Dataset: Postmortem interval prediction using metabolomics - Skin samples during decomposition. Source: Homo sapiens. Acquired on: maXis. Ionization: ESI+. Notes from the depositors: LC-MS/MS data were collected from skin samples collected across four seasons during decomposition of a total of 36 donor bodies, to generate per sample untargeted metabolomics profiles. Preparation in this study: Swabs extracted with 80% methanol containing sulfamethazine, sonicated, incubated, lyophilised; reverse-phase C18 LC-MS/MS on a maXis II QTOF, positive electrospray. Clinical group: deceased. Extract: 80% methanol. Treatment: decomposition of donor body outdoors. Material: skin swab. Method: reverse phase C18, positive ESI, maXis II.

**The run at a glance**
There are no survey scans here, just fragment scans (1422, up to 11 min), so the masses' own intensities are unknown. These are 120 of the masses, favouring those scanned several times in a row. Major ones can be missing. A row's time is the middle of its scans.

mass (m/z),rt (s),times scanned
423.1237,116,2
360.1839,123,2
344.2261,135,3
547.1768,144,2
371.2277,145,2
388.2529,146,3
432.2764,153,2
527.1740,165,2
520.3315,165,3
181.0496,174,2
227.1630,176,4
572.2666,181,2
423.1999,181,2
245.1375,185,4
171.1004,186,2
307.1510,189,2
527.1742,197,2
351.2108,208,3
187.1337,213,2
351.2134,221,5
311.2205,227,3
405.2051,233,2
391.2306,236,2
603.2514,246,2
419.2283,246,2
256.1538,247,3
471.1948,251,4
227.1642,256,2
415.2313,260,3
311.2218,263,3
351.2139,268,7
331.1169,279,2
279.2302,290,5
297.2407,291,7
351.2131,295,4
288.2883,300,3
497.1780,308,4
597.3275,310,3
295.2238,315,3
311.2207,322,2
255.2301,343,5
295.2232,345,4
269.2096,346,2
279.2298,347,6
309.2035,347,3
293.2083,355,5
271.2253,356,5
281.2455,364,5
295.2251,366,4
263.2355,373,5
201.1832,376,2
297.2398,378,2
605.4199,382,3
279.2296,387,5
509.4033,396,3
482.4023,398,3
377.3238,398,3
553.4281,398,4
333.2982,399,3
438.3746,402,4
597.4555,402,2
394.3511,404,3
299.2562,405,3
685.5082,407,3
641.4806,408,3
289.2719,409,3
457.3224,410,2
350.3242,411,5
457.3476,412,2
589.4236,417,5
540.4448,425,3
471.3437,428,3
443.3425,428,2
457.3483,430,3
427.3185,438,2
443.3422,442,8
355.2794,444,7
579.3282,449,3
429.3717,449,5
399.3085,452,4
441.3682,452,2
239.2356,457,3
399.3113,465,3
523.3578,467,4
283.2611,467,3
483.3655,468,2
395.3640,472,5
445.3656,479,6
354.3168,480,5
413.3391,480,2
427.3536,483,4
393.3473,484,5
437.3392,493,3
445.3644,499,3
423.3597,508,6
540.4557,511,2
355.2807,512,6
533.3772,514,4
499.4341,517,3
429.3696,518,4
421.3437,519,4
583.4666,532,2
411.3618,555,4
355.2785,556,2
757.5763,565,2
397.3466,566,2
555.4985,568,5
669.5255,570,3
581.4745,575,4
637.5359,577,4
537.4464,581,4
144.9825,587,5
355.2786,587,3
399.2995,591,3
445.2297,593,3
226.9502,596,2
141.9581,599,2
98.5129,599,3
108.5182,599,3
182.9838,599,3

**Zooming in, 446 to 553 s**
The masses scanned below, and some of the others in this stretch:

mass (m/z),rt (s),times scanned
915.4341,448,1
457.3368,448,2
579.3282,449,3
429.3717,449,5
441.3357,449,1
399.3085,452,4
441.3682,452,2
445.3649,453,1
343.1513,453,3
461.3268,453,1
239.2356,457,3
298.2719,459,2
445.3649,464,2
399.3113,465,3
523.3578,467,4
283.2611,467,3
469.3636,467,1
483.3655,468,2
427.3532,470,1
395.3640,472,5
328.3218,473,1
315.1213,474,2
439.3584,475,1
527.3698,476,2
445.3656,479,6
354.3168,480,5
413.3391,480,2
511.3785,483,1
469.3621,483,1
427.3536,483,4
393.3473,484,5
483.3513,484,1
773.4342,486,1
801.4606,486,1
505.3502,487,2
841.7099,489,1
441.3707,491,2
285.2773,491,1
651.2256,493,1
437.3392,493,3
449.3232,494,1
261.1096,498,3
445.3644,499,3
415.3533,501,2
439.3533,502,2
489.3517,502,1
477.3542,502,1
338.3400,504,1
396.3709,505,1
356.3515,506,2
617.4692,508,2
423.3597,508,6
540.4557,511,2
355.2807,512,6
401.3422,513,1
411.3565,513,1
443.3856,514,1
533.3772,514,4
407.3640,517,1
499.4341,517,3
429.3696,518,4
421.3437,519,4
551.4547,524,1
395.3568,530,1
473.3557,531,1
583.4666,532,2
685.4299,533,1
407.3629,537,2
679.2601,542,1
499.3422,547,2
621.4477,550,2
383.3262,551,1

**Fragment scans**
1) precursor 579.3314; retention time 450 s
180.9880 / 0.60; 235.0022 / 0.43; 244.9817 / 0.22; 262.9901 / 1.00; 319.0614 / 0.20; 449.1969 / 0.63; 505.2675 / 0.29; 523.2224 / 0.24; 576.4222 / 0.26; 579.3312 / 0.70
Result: Ion formula probably C28H52O10P+. A better scan would help confirm this.

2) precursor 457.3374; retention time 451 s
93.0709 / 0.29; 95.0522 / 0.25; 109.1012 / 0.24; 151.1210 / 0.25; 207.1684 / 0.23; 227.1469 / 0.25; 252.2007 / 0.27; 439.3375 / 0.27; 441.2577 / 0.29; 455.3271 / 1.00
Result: By mass alone: 93.0709 C7H9+.

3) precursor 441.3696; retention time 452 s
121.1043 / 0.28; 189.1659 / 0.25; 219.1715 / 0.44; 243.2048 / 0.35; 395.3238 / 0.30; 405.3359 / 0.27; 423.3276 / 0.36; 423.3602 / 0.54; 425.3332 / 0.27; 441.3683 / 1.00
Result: Ion formula probably C30H49O2+. Some main peaks are unassigned, so the spectrum may be mixed.

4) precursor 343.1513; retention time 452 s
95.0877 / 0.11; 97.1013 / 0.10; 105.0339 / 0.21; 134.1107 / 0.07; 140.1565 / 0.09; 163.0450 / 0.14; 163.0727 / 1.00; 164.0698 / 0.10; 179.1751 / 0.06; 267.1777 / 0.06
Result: Composition C20H23O5+; not identified further. A better scan would help confirm this. Some main peaks are unassigned, so the spectrum may be mixed.

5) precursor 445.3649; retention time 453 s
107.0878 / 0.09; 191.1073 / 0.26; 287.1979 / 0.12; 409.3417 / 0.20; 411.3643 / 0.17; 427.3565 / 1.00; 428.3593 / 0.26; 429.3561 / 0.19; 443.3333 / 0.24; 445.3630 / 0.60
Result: Ion formula probably C29H49O3+.
Annotated peaks: 191.1073: C12H15O2+ | 287.1979: C19H27O2+ | 427.3565: C29H47O2+ (H2O lost) | 445.3630: C29H49O3+ (precursor)

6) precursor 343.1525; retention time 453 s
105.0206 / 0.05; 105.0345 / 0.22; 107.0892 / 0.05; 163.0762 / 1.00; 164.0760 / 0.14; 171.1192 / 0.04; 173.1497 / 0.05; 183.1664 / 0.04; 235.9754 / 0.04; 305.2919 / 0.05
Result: Tentatively Di(propylene glycol) dibenzoate, CC(COCC(C)OC(=O)c1ccccc1)OC(=O)c1ccccc1 (C20H22O5, [M+H]+). A better scan would help confirm this.
Annotated peaks: 105.0345: C7H5O+ | 163.0762: C10H11O2+
Ranked candidates for C20H22O5 [M+H]+: Di(propylene glycol) dibenzoate, CC(COCC(C)OC(=O)c1ccccc1)OC(=O)c1ccccc1, p=0.65 | 3-(3-benzoyloxypropoxy)propyl benzoate, O=C(OCCCOCCCOC(=O)c1ccccc1)c1ccccc1, p=0.08 | 2-(2-benzoyloxypropoxy)propyl benzoate, CC(COC(=O)c1ccccc1)OCC(C)OC(=O)c1ccccc1, p=0.07 | 3-(2-benzoyloxypropoxy)propyl benzoate, CC(COCCCOC(=O)c1ccccc1)OC(=O)c1ccccc1, p=0.03 | none of these, p=0.17

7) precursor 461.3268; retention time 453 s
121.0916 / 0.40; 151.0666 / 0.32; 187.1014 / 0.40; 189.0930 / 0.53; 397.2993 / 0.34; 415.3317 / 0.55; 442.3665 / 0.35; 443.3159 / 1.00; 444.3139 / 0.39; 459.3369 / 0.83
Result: Losses from the precursor: H2O to 443.3159.

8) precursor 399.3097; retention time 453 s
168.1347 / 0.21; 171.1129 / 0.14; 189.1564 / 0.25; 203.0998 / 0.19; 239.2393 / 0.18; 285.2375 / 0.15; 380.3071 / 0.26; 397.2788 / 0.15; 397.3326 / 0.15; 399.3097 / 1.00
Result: Ion formula probably C23H43O5+. A better scan would help confirm this. Some main peaks are unassigned, so the spectrum may be mixed.

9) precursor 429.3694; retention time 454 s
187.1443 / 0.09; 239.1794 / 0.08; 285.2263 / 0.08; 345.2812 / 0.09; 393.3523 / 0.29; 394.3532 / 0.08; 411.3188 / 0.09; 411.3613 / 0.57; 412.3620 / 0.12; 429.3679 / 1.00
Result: Ion formula probably C29H49O2+.
Annotated peaks: 345.2812: C23H37O2+ (C6H12 lost) | 393.3523: C29H45+ (2 H2O lost) | 411.3613: C29H47O+ (H2O lost) | 429.3679: C29H49O2+ (precursor)

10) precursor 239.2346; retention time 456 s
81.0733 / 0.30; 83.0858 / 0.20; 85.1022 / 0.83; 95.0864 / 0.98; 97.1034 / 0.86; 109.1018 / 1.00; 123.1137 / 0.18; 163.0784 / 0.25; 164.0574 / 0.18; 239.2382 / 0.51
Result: Composition C16H31O+; not identified further. A better scan would help confirm this.

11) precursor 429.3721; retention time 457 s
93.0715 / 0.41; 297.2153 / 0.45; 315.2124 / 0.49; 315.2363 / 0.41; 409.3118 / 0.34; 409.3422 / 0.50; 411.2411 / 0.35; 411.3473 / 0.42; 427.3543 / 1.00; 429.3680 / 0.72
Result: Ion formula probably C29H49O2+. A better scan would help confirm this. Some main peaks are unassigned, so the spectrum may be mixed.

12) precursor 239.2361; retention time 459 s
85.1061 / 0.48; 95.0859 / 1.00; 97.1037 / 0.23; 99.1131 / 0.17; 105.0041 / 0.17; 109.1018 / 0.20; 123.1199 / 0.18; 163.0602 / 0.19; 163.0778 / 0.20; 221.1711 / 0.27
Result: Ion formula probably C16H31O+. Some main peaks are unassigned, so the spectrum may be mixed.

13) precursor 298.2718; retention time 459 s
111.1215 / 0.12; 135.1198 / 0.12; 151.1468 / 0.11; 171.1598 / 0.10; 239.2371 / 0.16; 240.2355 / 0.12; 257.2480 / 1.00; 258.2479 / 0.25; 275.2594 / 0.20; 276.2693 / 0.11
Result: Ion formula probably C18H36NO2+.
Annotated peaks: 151.1468: C11H19+ | 239.2371: C16H31O+ (C2H5NO lost) | 257.2480: C16H33O2+ (C2H3N lost)

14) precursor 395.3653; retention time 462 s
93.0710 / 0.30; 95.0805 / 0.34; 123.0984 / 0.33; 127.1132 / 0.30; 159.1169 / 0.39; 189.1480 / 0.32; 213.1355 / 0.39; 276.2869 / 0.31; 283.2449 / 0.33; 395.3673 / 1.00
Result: Ion formula probably C29H47+. A better scan would help confirm this. Some main peaks are unassigned, so the spectrum may be mixed.

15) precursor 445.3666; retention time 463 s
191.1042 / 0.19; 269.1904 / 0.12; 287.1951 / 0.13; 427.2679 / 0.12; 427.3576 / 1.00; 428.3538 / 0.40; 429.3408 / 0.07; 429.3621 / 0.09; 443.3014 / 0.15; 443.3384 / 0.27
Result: Ion formula probably C29H49O3+. Some main peaks are unassigned, so the spectrum may be mixed.

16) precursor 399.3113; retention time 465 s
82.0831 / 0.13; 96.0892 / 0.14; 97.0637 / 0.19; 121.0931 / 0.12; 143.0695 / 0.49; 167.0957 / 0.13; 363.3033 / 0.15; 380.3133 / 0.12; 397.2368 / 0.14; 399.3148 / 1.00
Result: Ion formula probably C23H43O5+. A better scan would help confirm this.

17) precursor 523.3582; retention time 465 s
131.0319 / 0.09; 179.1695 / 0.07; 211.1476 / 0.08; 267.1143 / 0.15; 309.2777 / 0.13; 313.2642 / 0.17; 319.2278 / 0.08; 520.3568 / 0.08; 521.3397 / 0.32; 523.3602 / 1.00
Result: Composition C28H52NaO7+; not identified further. This ion alone may not settle the call.

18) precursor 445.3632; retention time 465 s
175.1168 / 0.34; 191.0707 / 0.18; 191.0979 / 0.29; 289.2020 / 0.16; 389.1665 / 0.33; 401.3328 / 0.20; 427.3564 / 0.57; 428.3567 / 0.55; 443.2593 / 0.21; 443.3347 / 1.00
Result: Ion formula probably C29H49O3+. A better scan would help confirm this. Some main peaks are unassigned, so the spectrum may be mixed.

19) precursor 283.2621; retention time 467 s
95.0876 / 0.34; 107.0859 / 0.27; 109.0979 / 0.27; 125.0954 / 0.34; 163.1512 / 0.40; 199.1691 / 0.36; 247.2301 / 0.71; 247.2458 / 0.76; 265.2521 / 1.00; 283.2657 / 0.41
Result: Composition C18H35O2+; not identified further. Some main peaks are unassigned, so the spectrum may be mixed.

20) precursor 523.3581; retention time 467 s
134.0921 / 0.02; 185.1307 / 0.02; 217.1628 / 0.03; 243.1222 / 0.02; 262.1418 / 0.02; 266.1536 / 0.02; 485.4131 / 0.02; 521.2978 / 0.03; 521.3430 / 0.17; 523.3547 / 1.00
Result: Composition C28H52NaO7+; not identified further. This ion alone may not settle the call.

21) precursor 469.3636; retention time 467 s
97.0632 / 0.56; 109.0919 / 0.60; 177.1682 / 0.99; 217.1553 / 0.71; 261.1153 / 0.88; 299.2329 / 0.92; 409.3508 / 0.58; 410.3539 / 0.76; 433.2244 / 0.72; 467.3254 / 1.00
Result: Ion formula probably C31H49O3+. A better scan would help confirm this. Some main peaks are unassigned, so the spectrum may be mixed.

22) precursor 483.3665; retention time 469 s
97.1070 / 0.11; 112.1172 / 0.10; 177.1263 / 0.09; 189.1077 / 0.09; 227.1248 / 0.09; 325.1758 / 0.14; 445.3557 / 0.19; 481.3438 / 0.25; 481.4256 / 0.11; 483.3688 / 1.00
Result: Ion formula probably C28H51O6+. This ion alone may not settle the call.

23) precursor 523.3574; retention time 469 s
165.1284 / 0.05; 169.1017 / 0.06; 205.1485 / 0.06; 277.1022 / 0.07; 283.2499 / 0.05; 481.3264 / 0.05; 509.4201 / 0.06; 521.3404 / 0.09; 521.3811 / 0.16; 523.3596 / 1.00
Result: Composition C28H52NaO7+; not identified further. This ion alone may not settle the call.

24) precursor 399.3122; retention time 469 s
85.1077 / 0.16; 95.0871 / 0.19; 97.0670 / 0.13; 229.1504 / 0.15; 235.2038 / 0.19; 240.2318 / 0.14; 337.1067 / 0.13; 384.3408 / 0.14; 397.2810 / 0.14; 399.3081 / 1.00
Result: Ion formula probably C23H43O5+. A better scan would help confirm this.

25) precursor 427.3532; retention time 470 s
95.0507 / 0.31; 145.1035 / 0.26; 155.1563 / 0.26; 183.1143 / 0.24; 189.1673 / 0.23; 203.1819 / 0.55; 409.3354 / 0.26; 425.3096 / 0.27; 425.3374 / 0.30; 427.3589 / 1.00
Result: Ion formula probably C29H47O2+. A better scan would help confirm this. Some main peaks are unassigned, so the spectrum may be mixed.

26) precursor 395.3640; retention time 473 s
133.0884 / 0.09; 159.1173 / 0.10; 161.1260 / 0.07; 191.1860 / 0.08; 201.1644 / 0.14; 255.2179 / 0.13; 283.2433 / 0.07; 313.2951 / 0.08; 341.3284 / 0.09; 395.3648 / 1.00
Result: Ion formula probably C29H47+. A better scan would help confirm this.

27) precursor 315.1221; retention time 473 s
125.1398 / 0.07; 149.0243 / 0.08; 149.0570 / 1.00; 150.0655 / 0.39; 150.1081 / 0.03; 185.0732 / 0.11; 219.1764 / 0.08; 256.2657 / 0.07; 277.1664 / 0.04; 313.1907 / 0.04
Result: Composition C18H19O5+; not identified further. A better scan would help confirm this. Some main peaks are unassigned, so the spectrum may be mixed.

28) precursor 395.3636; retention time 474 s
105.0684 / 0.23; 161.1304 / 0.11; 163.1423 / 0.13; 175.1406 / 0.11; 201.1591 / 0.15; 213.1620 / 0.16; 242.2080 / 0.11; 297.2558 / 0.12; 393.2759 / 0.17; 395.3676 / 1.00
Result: Ion formula probably C29H47+. A better scan would help confirm this.

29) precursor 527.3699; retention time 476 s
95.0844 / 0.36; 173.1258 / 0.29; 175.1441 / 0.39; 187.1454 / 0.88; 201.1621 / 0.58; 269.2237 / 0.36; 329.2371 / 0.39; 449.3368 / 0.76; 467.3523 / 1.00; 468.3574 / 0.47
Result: Ion formula probably C33H51O5+.
Annotated peaks: 95.0844: C7H11+ | 201.1621: C15H21+ | 269.2237: C20H29+ | 449.3368: C31H45O2+ (C2H6O3 lost) | 467.3523: C31H47O3+ (C2H4O2 lost)
Ranked candidates for C33H50O5 [M+H]+: COC(=O)C12CCC3(C)C(=CCC4C5(C)CCC(=O)C(C)(C)C5CCC43C)C1CC(C)(C)C(OC(C)=O)C2, p=0.20 | none of these, p=0.80

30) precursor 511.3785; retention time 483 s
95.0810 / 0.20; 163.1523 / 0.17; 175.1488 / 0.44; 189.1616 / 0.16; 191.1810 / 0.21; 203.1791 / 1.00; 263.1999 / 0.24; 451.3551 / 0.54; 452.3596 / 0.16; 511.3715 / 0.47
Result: Composition C33H51O4+; not identified further. Class: Prenol lipids.
Annotated peaks: 175.1488: C13H19+ | 191.1810: C14H23+ | 203.1791: C15H23+ | 263.1999: C17H27O2+ | 451.3551: C31H47O2+ (C2H4O2 lost)
Ranked candidates for C33H50O4 [M+H]+: C=CC(=O)OC1CCC2(C)C(CCC3(C)C2CC=C2C4CC(C)(C)CCC4(C(=O)O)CCC23C)C1(C)C, p=0.18 | none of these, p=0.82

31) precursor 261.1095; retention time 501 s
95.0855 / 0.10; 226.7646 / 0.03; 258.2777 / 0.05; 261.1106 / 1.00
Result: Likely formula C13H18O4 ([M+Na]+, ion C13H18NaO4+). Class: Benzene and substituted derivatives. This ion alone may not settle the call.
Annotated peaks: 95.0855: C7H11+ | 261.1106: C13H18NaO4+ (precursor)

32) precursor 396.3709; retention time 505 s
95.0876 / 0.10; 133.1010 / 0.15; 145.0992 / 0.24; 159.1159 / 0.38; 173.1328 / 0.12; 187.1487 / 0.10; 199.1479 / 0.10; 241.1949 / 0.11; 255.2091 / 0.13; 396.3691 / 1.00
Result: No confident match or formula.

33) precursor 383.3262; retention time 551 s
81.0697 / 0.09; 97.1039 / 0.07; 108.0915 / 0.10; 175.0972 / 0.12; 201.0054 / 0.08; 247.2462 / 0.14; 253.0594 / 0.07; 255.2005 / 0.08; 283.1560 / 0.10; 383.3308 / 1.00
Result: Ion formula probably C27H43O+. The call may need more than this one scan.

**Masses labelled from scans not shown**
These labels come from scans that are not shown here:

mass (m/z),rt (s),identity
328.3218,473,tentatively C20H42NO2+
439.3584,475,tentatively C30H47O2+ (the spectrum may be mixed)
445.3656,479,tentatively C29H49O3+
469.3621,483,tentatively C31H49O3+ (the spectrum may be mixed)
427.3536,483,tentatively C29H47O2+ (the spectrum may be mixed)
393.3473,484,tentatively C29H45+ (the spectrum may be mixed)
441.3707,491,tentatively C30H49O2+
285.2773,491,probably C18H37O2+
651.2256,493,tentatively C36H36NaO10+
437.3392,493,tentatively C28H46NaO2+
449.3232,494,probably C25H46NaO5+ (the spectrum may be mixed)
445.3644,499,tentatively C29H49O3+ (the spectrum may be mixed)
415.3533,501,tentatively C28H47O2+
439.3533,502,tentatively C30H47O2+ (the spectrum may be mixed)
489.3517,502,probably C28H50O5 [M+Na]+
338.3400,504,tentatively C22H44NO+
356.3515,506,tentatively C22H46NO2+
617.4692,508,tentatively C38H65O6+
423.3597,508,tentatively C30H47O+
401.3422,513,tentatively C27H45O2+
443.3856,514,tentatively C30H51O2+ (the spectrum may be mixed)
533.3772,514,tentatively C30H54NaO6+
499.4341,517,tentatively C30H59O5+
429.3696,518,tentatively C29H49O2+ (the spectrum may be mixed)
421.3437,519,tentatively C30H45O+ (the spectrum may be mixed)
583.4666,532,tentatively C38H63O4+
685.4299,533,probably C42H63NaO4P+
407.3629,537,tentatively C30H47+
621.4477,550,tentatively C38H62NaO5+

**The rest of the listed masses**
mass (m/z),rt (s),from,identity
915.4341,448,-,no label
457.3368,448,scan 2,no label
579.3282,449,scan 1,tentatively C28H52O10P+
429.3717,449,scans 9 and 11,tentatively C29H49O2+
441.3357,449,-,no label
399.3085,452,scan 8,tentatively C23H43O5+ (the spectrum may be mixed)
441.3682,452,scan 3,tentatively C30H49O2+ (the spectrum may be mixed)
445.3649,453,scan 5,tentatively C29H49O3+
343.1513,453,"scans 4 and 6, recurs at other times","tentatively Di(propylene glycol) dibenzoate, C20H22O5 [M+H]+, usually a lab contaminant (perhaps background, or a peak's tail)"
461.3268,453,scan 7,no label
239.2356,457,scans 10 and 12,probably C16H31O+
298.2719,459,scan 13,tentatively C18H36NO2+
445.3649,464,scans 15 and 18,tentatively C29H49O3+ (the spectrum may be mixed)
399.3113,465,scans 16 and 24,tentatively C23H43O5+
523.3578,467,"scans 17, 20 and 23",probably C28H52NaO7+
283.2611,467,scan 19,probably C18H35O2+ (the spectrum may be mixed)
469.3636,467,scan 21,tentatively C31H49O3+ (the spectrum may be mixed)
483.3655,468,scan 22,tentatively C28H51O6+
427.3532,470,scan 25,tentatively C29H47O2+ (the spectrum may be mixed)
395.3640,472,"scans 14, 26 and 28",tentatively C29H47+ (the spectrum may be mixed)
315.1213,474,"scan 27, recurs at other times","probably C18H19O5+ (the spectrum may be mixed) (perhaps background, or a peak's tail)"
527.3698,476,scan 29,tentatively C33H51O5+
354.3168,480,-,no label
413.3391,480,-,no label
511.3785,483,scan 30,C33H51O4+
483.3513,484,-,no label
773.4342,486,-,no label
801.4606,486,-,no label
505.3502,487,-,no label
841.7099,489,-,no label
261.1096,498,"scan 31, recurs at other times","probably C13H18O4 [M+Na]+ (perhaps background, or a peak's tail)"
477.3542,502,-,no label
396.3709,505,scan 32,no label
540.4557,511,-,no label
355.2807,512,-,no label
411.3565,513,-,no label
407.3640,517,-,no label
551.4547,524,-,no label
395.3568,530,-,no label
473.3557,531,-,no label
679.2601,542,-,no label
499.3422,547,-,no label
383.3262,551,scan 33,tentatively C27H43O+